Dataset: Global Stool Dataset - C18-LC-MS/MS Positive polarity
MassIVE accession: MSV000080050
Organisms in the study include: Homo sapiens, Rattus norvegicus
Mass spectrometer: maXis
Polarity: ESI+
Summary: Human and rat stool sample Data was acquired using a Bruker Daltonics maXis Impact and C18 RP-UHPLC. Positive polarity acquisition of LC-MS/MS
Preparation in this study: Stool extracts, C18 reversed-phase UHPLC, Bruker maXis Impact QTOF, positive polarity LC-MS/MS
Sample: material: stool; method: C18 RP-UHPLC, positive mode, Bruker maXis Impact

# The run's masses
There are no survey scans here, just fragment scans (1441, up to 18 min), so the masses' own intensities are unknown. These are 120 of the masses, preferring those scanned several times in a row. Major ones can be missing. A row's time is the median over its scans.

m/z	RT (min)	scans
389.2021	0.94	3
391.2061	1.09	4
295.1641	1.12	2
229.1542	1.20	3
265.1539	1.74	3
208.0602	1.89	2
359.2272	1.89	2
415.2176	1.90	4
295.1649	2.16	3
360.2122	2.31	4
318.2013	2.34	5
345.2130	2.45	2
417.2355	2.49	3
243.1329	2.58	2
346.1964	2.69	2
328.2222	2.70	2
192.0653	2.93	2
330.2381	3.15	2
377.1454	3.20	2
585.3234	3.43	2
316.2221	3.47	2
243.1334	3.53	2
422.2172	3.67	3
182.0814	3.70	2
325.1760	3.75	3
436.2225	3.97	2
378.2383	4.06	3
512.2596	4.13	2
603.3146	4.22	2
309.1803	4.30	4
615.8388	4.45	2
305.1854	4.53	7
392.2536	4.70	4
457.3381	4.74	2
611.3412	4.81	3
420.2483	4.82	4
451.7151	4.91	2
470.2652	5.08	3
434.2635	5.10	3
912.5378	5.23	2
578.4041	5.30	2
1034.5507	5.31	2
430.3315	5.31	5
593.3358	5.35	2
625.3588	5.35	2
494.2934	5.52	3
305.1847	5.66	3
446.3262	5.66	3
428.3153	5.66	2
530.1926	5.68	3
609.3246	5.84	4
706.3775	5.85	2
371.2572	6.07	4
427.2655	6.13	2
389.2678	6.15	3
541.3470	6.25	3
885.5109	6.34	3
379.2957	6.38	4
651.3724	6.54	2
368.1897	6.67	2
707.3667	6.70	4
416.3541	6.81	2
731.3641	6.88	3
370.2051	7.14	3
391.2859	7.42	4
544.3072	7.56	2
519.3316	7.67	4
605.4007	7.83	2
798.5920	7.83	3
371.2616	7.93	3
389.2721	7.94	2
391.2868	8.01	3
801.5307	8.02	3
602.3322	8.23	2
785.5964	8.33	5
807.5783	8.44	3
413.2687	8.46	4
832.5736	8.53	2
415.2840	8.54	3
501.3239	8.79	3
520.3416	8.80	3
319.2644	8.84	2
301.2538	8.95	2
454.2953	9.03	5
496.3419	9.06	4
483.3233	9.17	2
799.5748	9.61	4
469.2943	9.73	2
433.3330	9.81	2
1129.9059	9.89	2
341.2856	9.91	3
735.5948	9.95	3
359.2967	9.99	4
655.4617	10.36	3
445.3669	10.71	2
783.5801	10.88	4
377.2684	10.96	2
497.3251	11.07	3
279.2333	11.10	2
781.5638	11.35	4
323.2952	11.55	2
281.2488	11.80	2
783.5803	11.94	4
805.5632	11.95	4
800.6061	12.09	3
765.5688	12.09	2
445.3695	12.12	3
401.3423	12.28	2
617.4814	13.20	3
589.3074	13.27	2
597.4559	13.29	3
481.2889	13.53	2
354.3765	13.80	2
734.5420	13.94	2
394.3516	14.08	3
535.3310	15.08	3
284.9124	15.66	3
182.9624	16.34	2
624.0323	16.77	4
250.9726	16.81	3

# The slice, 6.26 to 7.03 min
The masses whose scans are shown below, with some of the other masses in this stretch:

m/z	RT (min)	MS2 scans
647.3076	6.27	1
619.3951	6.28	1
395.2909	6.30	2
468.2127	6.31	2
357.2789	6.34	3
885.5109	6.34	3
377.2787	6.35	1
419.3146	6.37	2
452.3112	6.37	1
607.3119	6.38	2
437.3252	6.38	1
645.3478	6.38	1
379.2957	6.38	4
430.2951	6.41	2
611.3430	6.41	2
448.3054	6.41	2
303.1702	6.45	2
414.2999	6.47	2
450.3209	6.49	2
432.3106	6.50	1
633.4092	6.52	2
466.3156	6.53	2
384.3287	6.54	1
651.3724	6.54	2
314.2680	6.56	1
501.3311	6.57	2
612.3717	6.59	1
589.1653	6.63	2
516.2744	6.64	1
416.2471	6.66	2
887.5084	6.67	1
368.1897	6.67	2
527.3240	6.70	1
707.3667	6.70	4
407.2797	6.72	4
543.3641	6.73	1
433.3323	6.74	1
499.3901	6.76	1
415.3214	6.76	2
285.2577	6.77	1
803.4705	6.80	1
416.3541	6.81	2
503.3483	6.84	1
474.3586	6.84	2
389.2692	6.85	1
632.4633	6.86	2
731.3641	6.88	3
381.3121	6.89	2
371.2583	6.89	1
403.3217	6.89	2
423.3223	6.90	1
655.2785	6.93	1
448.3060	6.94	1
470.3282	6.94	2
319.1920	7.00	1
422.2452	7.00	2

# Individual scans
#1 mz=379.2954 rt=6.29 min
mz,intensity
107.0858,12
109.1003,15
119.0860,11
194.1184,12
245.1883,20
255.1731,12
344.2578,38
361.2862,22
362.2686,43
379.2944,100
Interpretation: Composition C22H39N2O3+; not identified further.
Assigned peaks:
m/z 107.0858 C8H11+
m/z 109.1003 C8H13+
m/z 119.0860 C9H11+
m/z 194.1184 C11H16NO2+
m/z 255.1731 C13H23N2O3+
m/z 344.2578 C22H34NO2+ (H2O + NH3 lost)
m/z 361.2862 C22H37N2O2+ (H2O lost)
m/z 362.2686 C22H36NO3+ (NH3 lost)
m/z 379.2944 C22H39N2O3+ (precursor)

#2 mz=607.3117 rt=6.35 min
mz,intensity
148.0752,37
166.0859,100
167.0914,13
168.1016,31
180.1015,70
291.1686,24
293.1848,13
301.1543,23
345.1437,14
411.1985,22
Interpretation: Likely formula C33H42N4O7 ([M+H]+, ion C33H43N4O7+). Likely class: Tetrapyrroles and derivatives.
Assigned peaks:
m/z 148.0752 C9H10NO+
m/z 166.0859 C9H12NO2+
m/z 168.1016 C9H14NO2+
m/z 180.1015 C10H14NO2+
m/z 411.1985 C28H27O3+

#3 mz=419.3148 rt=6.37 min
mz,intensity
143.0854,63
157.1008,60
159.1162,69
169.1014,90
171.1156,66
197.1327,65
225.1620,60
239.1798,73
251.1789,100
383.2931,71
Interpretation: Composition C26H43O4+; not identified further. This scan alone may not settle the call.
Assigned peaks:
m/z 143.0854 C11H11+
m/z 157.1008 C12H13+
m/z 159.1162 C12H15+
m/z 169.1014 C13H13+
m/z 171.1156 C13H15+
m/z 197.1327 C15H17+
m/z 225.1620 C17H21+
m/z 383.2931 C26H39O2+ (2 H2O lost)

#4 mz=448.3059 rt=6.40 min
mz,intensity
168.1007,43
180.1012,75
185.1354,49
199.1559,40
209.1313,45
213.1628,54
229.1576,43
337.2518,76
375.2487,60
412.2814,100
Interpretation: Ion formula probably C26H42NO5+. Likely class: Steroids and steroid derivatives.
Assigned peaks:
m/z 168.1007 C9H14NO2+
m/z 180.1012 C10H14NO2+
m/z 209.1313 C16H17+
m/z 213.1628 C16H21+
m/z 229.1576 C16H21O+
m/z 337.2518 C24H33O+
m/z 412.2814 C26H38NO3+ (2 H2O lost)

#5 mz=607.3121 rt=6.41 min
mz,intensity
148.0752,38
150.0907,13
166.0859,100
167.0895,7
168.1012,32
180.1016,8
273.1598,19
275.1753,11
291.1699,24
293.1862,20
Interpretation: Ion formula probably C33H43N4O7+. Likely class: Tetrapyrroles and derivatives.
Assigned peaks:
m/z 148.0752 C9H10NO+
m/z 150.0907 C9H12NO+
m/z 166.0859 C9H12NO2+
m/z 168.1012 C9H14NO2+
m/z 180.1016 C10H14NO2+
m/z 273.1598 C16H21N2O2+
m/z 275.1753 C16H23N2O2+
m/z 293.1862 C16H25N2O3+

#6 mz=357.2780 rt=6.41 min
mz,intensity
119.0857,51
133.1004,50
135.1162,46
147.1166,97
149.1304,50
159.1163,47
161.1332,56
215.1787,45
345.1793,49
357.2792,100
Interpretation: Ion formula probably C24H37O2+.
Assigned peaks:
m/z 119.0857 C9H11+
m/z 133.1004 C10H13+
m/z 135.1162 C10H15+
m/z 147.1166 C11H15+
m/z 159.1163 C12H15+
m/z 161.1332 C12H17+
m/z 215.1787 C16H23+
m/z 357.2792 C24H37O2+ (precursor)

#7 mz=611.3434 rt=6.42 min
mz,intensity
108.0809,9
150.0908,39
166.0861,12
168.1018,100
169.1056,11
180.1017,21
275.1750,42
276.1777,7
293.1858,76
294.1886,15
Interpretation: Ion formula probably C33H47N4O7+. Likely class: Tetrapyrroles and derivatives.
Assigned peaks:
m/z 108.0809 C7H10N+
m/z 150.0908 C9H12NO+
m/z 166.0861 C9H12NO2+
m/z 168.1018 C9H14NO2+
m/z 180.1017 C10H14NO2+

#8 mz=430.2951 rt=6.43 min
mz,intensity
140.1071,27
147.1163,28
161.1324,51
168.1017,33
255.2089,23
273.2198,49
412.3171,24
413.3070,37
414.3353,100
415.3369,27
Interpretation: Composition C26H40NO4+; not identified further. This scan alone may not settle the call.
Assigned peaks:
m/z 140.1071 C8H14NO+
m/z 147.1163 C11H15+
m/z 161.1324 C12H17+
m/z 168.1017 C9H14NO2+
m/z 255.2089 C19H27+
m/z 273.2198 C19H29O+

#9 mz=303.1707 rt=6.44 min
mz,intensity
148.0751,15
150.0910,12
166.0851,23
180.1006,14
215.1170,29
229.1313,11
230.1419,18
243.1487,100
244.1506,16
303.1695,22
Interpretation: [M+H]+ of C17H22N2O3; a weak lead is CCC1=C(C)C(=O)NC1=Cc1[nH]c(C)c(CCC(=O)O)c1C or something close to it. Likely class: Tetrapyrroles and derivatives.
Assigned peaks:
m/z 148.0751 C9H10NO+
m/z 150.0910 C9H12NO+
m/z 166.0851 C9H12NO2+
m/z 180.1006 C10H14NO2+
m/z 215.1170 C13H15N2O+ (C4H8O2 lost)
m/z 243.1487 C15H19N2O+ (C2H4O2 lost)
m/z 303.1695 C17H23N2O3+ (precursor)
Structure candidates for C17H22N2O3 [M+H]+, most likely first:
0.29 CCC1=C(C)C(=O)NC1=Cc1[nH]c(C)c(CCC(=O)O)c1C
0.05 CCC1=C(CC)C(=Cc2[nH]cc(CCC(=O)O)c2C)NC1=O
0.04 CCC1=C(C)C(=O)NC1=Cc1cc(C)c(CCCC(=O)O)[nH]1
0.62 something else

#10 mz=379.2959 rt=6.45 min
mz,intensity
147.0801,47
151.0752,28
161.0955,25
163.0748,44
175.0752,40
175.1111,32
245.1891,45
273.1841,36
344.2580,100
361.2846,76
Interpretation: Ion formula probably C22H39N2O3+.
Assigned peaks:
m/z 147.0801 C10H11O+
m/z 151.0752 C9H11O2+
m/z 161.0955 C11H13O+
m/z 163.0748 C10H11O2+
m/z 175.0752 C11H11O2+
m/z 175.1111 C12H15O+
m/z 344.2580 C22H34NO2+ (H2O + NH3 lost)
m/z 361.2846 C22H37N2O2+ (H2O lost)

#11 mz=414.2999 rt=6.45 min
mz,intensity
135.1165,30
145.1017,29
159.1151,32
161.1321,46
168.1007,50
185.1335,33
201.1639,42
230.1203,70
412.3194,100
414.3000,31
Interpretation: Ion formula probably C26H40NO3+. This scan alone may not settle the call.
Assigned peaks:
m/z 135.1165 C10H15+
m/z 145.1017 C11H13+
m/z 161.1321 C12H17+
m/z 168.1007 C9H14NO2+
m/z 185.1335 C14H17+
m/z 201.1639 C15H21+
m/z 230.1203 C14H16NO2+
m/z 414.3000 C26H40NO3+ (precursor)

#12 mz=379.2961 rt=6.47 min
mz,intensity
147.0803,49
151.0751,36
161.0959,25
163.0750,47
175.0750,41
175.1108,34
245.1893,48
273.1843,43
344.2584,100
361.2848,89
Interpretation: Ion formula probably C22H39N2O3+.
Assigned peaks:
m/z 147.0803 C10H11O+
m/z 151.0751 C9H11O2+
m/z 161.0959 C11H13O+
m/z 163.0750 C10H11O2+
m/z 175.0750 C11H11O2+
m/z 175.1108 C12H15O+
m/z 344.2584 C22H34NO2+ (H2O + NH3 lost)
m/z 361.2848 C22H37N2O2+ (H2O lost)

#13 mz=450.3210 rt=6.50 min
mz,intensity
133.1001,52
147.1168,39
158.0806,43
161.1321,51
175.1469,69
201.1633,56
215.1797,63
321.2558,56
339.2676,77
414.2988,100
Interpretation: glycodeoxycholic acid, CC(CCC(=O)NCC(=O)O)C1CCC2C3CCC4CC(O)CCC4(C)C3CC(O)C12C or a close isomer (C26H43NO5, [M+H]+). Likely class: Steroids and steroid derivatives.
Assigned peaks:
m/z 133.1001 C10H13+
m/z 147.1168 C11H15+
m/z 158.0806 C7H12NO3+
m/z 161.1321 C12H17+
m/z 175.1469 C13H19+
m/z 201.1633 C15H21+
m/z 215.1797 C16H23+
m/z 321.2558 C24H33+
m/z 339.2676 C24H35O+
m/z 414.2988 C26H40NO3+ (2 H2O lost)

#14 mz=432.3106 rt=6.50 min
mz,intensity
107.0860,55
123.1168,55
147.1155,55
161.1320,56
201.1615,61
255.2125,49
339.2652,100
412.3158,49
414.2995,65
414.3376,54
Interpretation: Composition C26H42NO4+; not identified further.
Assigned peaks:
m/z 107.0860 C8H11+
m/z 123.1168 C9H15+
m/z 147.1155 C11H15+
m/z 161.1320 C12H17+
m/z 255.2125 C19H27+
m/z 339.2652 C24H35O+ (C2H7NO3 lost)
m/z 414.2995 C26H40NO3+ (H2O lost)

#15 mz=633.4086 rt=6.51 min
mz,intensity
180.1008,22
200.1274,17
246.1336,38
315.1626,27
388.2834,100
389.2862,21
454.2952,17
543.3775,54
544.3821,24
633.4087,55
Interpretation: Ranked ion formulas (unconfirmed): C35H57N2O8+, score 0.11.

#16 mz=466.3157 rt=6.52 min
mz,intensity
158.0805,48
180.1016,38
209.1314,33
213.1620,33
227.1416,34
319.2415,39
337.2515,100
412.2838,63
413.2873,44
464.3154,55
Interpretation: glycocholic acid, CC(CCC(=O)NCC(=O)O)C1CCC2C3C(O)CC4CC(O)CCC4(C)C3CC(O)C12C or a close isomer (C26H43NO6, [M+H]+). Likely class: Steroids and steroid derivatives.
Assigned peaks:
m/z 158.0805 C7H12NO3+
m/z 180.1016 C10H14NO2+
m/z 209.1314 C16H17+
m/z 213.1620 C16H21+
m/z 227.1416 C16H19O+
m/z 319.2415 C24H31+
m/z 337.2515 C24H33O+
m/z 412.2838 C26H38NO3+ (3 H2O lost)
m/z 413.2873 C23H41O6+ (C3H3N lost)
Structure candidates for C26H43NO6 [M+H]+, most likely first:
0.28 glycocholic acid, CC(CCC(=O)NCC(=O)O)C1CCC2C3C(O)CC4CC(O)CCC4(C)C3CC(O)C12C
0.10 CC(CCC(=O)NCC(=O)O)C1CCC2C3(O)CCC4CC(O)CCC4(C)C3CC(O)C12C
0.06 CC(CCC(=O)NCC(=O)O)C1CCC2C3CC(O)C4CC(O)CCC4(C)C3CC(O)C12C
0.06 glycohyocholic acid, CC(CCC(=O)NCC(=O)O)C1CCC2C3C(O)C(O)C4CC(O)CCC4(C)C3CCC12C
0.50 something else

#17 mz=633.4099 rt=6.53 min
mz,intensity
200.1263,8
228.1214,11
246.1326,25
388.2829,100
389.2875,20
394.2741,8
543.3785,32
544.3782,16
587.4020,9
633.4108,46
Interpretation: Ranked ion formulas (unconfirmed): C35H57N2O8+, score 0.16.

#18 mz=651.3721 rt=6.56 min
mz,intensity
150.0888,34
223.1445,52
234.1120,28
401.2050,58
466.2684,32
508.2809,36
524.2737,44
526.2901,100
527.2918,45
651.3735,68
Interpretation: Ion formula probably C33H56NaO11+. Another ion of the same compound would help confirm this.

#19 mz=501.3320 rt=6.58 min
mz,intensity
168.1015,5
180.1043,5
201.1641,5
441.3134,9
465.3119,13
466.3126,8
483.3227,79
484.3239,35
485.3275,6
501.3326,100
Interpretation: Precursor loses H2O to 483.3227, 2 H2O to 465.3119, C2H4O2 to 441.3134. Ranked ion formulas (unconfirmed): C27H46N2NaO5+, score 0.17; C24H45N4O7+, score 0.11.

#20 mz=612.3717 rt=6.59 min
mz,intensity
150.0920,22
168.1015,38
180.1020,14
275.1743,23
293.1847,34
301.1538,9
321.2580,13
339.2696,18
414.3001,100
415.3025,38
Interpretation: Likely formula C32H53NO10 ([M+H]+, ion C32H54NO10+). Likely class: Steroids and steroid derivatives.
Assigned peaks:
m/z 150.0920 C9H12NO+
m/z 168.1015 C9H14NO2+
m/z 180.1020 C10H14NO2+
m/z 321.2580 C24H33+
m/z 339.2696 C24H35O+
m/z 414.3001 C26H40NO3+
Structure candidates for C32H53NO10 [M+H]+, most likely first:
0.28 CC(CCC(=O)NCC(=O)O)C1CCC2C3CCC4CC(OC5OC(CO)C(O)C(O)C5O)CCC4(C)C3CC(O)C12C
0.03 CC(CCC(=O)NCC(=O)O)C1CCC2C3CCC4CC(O)CCC4(C)C3CC(OC3OC(CO)C(O)C(O)C3O)C12C (in silico)
0.69 something else

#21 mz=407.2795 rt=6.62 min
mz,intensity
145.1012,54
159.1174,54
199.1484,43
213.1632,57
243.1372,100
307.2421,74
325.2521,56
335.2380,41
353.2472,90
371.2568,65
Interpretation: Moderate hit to 3-alpha-7-beta-12-keto, CC(CCC(=O)O)C1CCC2C3C(O)CC4CC(O)CCC4(C)C3CC(=O)C12C; C24H38O5 as [M+H]+. The formula is firmer than the structure. (Steroids and steroid derivatives).
Assigned peaks:
m/z 145.1012 C11H13+
m/z 159.1174 C12H15+
m/z 199.1484 C15H19+
m/z 213.1632 C16H21+
m/z 307.2421 C23H31+
m/z 325.2521 C23H33O+
m/z 335.2380 C24H31O+
m/z 353.2472 C24H33O2+ (3 H2O lost)
m/z 371.2568 C24H35O3+ (2 H2O lost)

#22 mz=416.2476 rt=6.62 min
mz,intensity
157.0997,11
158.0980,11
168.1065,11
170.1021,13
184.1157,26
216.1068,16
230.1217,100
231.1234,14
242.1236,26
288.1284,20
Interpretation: Ion formula probably C21H38NO5S+. This scan alone may not settle the call.
Assigned peaks:
m/z 157.0997 C12H13+
m/z 158.0980 C11H12N+
m/z 170.1021 C9H16NS+
m/z 184.1157 C10H18NS+
m/z 216.1068 C10H18NO2S+
m/z 230.1217 C11H20NO2S+
m/z 242.1236 C12H20NO2S+
m/z 288.1284 C13H22NO4S+

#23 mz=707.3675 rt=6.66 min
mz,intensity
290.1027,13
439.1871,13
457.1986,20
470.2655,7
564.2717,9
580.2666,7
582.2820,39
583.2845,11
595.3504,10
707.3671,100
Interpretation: Ranked ion formulas (unconfirmed): C38H51N4O9+, score 0.10.

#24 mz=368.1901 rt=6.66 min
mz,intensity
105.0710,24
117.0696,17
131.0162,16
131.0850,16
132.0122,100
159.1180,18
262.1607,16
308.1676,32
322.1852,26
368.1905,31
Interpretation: Likely formula C19H29NO4S ([M+H]+, ion C19H30NO4S+).
Assigned peaks:
m/z 105.0710 C8H9+
m/z 117.0696 C9H9+
m/z 131.0162 C5H7O2S+
m/z 131.0850 C10H11+
m/z 132.0122 C4H6NO2S+
m/z 159.1180 C12H15+
m/z 308.1676 C17H26NO2S+ (C2H4O2 lost)
m/z 322.1852 C18H28NO2S+ (CH2O2 lost)
m/z 368.1905 C19H30NO4S+ (precursor)

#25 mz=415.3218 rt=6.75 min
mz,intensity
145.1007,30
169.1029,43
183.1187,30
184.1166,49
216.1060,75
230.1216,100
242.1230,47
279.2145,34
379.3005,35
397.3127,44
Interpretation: Ion formula probably C27H43O3+.
Assigned peaks:
m/z 145.1007 C11H13+
m/z 169.1029 C13H13+
m/z 183.1187 C14H15+
m/z 379.3005 C27H39O+ (2 H2O lost)
m/z 397.3127 C27H41O2+ (H2O lost)

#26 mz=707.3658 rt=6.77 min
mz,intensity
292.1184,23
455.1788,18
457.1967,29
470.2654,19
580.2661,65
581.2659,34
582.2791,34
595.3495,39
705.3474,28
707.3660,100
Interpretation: Ranked ion formulas (unconfirmed): C38H51N4O9+, score 0.08.

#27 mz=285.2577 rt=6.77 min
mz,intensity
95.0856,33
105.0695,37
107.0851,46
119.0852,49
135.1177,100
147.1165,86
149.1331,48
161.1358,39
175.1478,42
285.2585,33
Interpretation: [M+H-2H2O]+ of C21H36O2; a weak lead is pregnanediol, CC(O)C1CCC2C3CCC4CC(O)CCC4(C)C3CCC12C or something close to it.
Assigned peaks:
m/z 95.0856 C7H11+
m/z 105.0695 C8H9+
m/z 107.0851 C8H11+
m/z 119.0852 C9H11+
m/z 135.1177 C10H15+
m/z 147.1165 C11H15+
m/z 149.1331 C11H17+
m/z 175.1478 C13H19+
m/z 285.2585 C21H33+ (precursor)
Structure candidates for C21H36O2 [M+H-2H2O]+, most likely first:
0.24 pregnanediol, CC(O)C1CCC2C3CCC4CC(O)CCC4(C)C3CCC12C
0.76 something else

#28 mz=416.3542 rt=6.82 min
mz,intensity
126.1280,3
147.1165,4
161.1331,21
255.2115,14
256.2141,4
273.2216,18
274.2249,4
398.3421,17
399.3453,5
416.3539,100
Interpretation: Tentative: Tomatidine (C27H45NO2, [M+H]+), CC1CCC2(NC1)OC1CC3C4CCC5CC(O)CCC5(C)C4CCC3(C)C1C2C, or a close isomer. (Lipids and lipid-like molecules > Steroids and steroid derivatives).
Assigned peaks:
m/z 126.1280 C8H16N+
m/z 147.1165 C11H15+
m/z 161.1331 C12H17+
m/z 255.2115 C19H27+
m/z 273.2216 C19H29O+
m/z 398.3421 C27H44NO+ (H2O lost)
m/z 416.3539 C27H46NO2+ (precursor)

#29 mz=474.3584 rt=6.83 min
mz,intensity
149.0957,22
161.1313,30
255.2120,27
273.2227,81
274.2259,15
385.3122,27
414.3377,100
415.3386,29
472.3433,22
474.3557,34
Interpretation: Composition C29H48NO4+; not identified further. Likely class: Steroids and steroid derivatives.
Assigned peaks:
m/z 149.0957 C10H13O+
m/z 161.1313 C12H17+
m/z 255.2120 C19H27+
m/z 273.2227 C19H29O+
m/z 385.3122 C26H41O2+ (C3H7NO2 lost)
m/z 414.3377 C27H44NO2+ (C2H4O2 lost)
m/z 474.3557 C29H48NO4+ (precursor)

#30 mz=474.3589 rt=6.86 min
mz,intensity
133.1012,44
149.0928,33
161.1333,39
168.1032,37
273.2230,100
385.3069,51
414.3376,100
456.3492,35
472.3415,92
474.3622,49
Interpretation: Ion formula probably C29H48NO4+.
Assigned peaks:
m/z 133.1012 C10H13+
m/z 161.1333 C12H17+
m/z 168.1032 C9H14NO2+
m/z 273.2230 C19H29O+
m/z 385.3069 C26H41O2+ (C3H7NO2 lost)
m/z 414.3376 C27H44NO2+ (C2H4O2 lost)
m/z 456.3492 C29H46NO3+ (H2O lost)
m/z 474.3622 C29H48NO4+ (precursor)

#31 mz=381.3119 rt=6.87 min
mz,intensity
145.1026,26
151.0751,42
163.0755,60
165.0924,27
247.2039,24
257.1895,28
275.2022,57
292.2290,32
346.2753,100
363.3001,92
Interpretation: Ion formula probably C22H41N2O3+.
Assigned peaks:
m/z 145.1026 C11H13+
m/z 151.0751 C9H11O2+
m/z 163.0755 C10H11O2+
m/z 165.0924 C10H13O2+
m/z 257.1895 C13H25N2O3+
m/z 292.2290 C18H30NO2+ (C4H11NO lost)
m/z 346.2753 C22H36NO2+ (H2O + NH3 lost)
m/z 363.3001 C22H39N2O2+ (H2O lost)

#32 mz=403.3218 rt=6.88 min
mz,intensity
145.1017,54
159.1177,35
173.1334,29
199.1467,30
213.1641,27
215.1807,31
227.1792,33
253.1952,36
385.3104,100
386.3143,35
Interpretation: Composition C26H43O3+; not identified further. Likely class: Steroids and steroid derivatives.
Assigned peaks:
m/z 145.1017 C11H13+
m/z 159.1177 C12H15+
m/z 173.1334 C13H17+
m/z 199.1467 C15H19+
m/z 213.1641 C16H21+
m/z 215.1807 C16H23+
m/z 227.1792 C17H23+
m/z 385.3104 C26H41O2+ (H2O lost)

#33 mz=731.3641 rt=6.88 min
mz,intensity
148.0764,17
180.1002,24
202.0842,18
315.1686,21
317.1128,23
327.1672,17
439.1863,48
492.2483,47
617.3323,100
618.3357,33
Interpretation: Not annotated.

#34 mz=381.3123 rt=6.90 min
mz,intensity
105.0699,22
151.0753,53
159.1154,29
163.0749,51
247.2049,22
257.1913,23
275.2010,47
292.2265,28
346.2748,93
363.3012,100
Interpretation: Ion formula probably C22H41N2O3+.
Assigned peaks:
m/z 105.0699 C8H9+
m/z 151.0753 C9H11O2+
m/z 159.1154 C12H15+
m/z 163.0749 C10H11O2+
m/z 292.2265 C18H30NO2+ (C4H11NO lost)
m/z 346.2748 C22H36NO2+ (H2O + NH3 lost)
m/z 363.3012 C22H39N2O2+ (H2O lost)

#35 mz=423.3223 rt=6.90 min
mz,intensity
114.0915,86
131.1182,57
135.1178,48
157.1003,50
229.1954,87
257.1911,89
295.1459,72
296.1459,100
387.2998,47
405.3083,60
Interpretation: Ion formula probably C24H43N2O4+. Another ion of the same compound would help confirm this.
Assigned peaks:
m/z 114.0915 C6H12NO+
m/z 131.1182 C6H15N2O+
m/z 135.1178 C10H15+
m/z 157.1003 C12H13+
m/z 229.1954 C17H25+
m/z 387.2998 C24H39N2O2+ (2 H2O lost)
m/z 405.3083 C24H41N2O3+ (H2O lost)

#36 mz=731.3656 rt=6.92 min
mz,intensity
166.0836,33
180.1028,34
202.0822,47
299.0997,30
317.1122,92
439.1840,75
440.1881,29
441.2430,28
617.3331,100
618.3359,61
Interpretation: No confident match or formula.

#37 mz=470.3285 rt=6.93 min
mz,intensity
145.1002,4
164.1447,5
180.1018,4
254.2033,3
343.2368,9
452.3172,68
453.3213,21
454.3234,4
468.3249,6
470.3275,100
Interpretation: Ion formula probably C29H44NO4+. This scan alone may not settle the call.
Assigned peaks:
m/z 145.1002 C11H13+
m/z 164.1447 C11H18N+
m/z 180.1018 C10H14NO2+
m/z 452.3172 C29H42NO3+ (H2O lost)

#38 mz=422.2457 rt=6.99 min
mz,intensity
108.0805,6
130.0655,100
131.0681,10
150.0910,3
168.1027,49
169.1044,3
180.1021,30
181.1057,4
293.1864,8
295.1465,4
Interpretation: Likely formula C25H31N3O3 ([M+H]+, ion C25H32N3O3+).
Assigned peaks:
m/z 108.0805 C7H10N+
m/z 130.0655 C9H8N+
m/z 168.1027 C9H14NO2+
m/z 180.1021 C10H14NO2+
m/z 293.1864 C16H25N2O3+

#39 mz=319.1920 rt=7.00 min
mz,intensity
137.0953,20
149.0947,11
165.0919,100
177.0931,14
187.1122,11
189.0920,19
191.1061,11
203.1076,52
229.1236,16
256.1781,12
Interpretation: Likely formula C19H26O4 ([M+H]+, ion C19H27O4+).
Assigned peaks:
m/z 137.0953 C9H13O+
m/z 149.0947 C10H13O+
m/z 165.0919 C10H13O2+
m/z 177.0931 C11H13O2+
m/z 187.1122 C13H15O+
m/z 189.0920 C12H13O2+
m/z 191.1061 C12H15O2+
m/z 203.1076 C13H15O2+
m/z 229.1236 C15H17O2+ (C4H10O2 lost)

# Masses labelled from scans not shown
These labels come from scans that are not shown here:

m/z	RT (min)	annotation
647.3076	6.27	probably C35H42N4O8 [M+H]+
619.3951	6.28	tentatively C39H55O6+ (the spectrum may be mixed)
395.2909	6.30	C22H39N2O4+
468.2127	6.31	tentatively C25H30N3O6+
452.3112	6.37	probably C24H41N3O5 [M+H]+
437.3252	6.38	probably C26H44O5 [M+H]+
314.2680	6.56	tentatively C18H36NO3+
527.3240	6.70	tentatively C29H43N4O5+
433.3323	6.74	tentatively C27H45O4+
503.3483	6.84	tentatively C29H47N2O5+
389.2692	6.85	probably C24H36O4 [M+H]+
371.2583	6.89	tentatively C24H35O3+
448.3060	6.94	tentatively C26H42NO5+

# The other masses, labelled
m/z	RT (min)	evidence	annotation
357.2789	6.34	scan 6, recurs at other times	tentatively C24H37O2+ (perhaps background, or a peak's tail)
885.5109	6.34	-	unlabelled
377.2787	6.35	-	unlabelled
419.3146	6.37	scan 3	probably C26H43O4+
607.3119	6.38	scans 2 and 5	probably C33H42N4O7 [M+H]+
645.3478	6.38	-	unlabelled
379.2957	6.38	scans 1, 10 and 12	C22H39N2O3+
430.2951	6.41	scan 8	probably C26H40NO4+
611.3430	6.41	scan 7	tentatively C33H47N4O7+
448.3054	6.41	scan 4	tentatively C26H42NO5+
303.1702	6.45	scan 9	tentatively CCC1=C(C)C(=O)NC1=Cc1[nH]c(C)c(CCC(=O)O)c1C or an isomer, C17H22N2O3 [M+H]+
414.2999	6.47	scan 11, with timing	probably [M+H-2H2O]+ of the molecule that gives 450.3209 (glycodeoxycholic acid or an isomer)
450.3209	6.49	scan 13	glycodeoxycholic acid or an isomer, C26H43NO5 [M+H]+
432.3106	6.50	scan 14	C26H42NO4+
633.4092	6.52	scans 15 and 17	unlabelled
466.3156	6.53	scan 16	glycocholic acid or an isomer, C26H43NO6 [M+H]+
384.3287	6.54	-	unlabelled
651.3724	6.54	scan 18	tentatively C33H56NaO11+
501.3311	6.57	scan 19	unlabelled
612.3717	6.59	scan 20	probably C32H53NO10 [M+H]+
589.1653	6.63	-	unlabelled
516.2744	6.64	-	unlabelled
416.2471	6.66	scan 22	tentatively C21H38NO5S+
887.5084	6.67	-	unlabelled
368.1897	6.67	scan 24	probably C19H29NO4S [M+H]+
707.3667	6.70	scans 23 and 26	unlabelled
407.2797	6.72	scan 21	tentatively 3-alpha-7-beta-12-keto or an isomer, C24H38O5 [M+H]+
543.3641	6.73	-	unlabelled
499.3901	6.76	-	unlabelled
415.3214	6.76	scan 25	tentatively C27H43O3+
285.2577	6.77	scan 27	tentatively pregnanediol or an isomer, C21H36O2 [M+H-2H2O]+
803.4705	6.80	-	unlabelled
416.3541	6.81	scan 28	tentatively Tomatidine or an isomer, C27H45NO2 [M+H]+
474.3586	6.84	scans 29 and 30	C29H48NO4+
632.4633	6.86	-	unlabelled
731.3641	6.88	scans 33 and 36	unlabelled
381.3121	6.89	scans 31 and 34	tentatively C22H41N2O3+
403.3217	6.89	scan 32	C26H43O3+
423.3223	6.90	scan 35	tentatively C24H43N2O4+
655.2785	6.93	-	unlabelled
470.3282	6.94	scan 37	tentatively C29H44NO4+
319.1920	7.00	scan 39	probably C19H26O4 [M+H]+
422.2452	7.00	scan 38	probably C25H31N3O3 [M+H]+

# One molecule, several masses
- At 6.49 min, 2 masses probably come from one molecule, glycodeoxycholic acid or an isomer (C26H43NO5): 450.3209 [M+H]+ and 414.2999 [M+H-2H2O]+.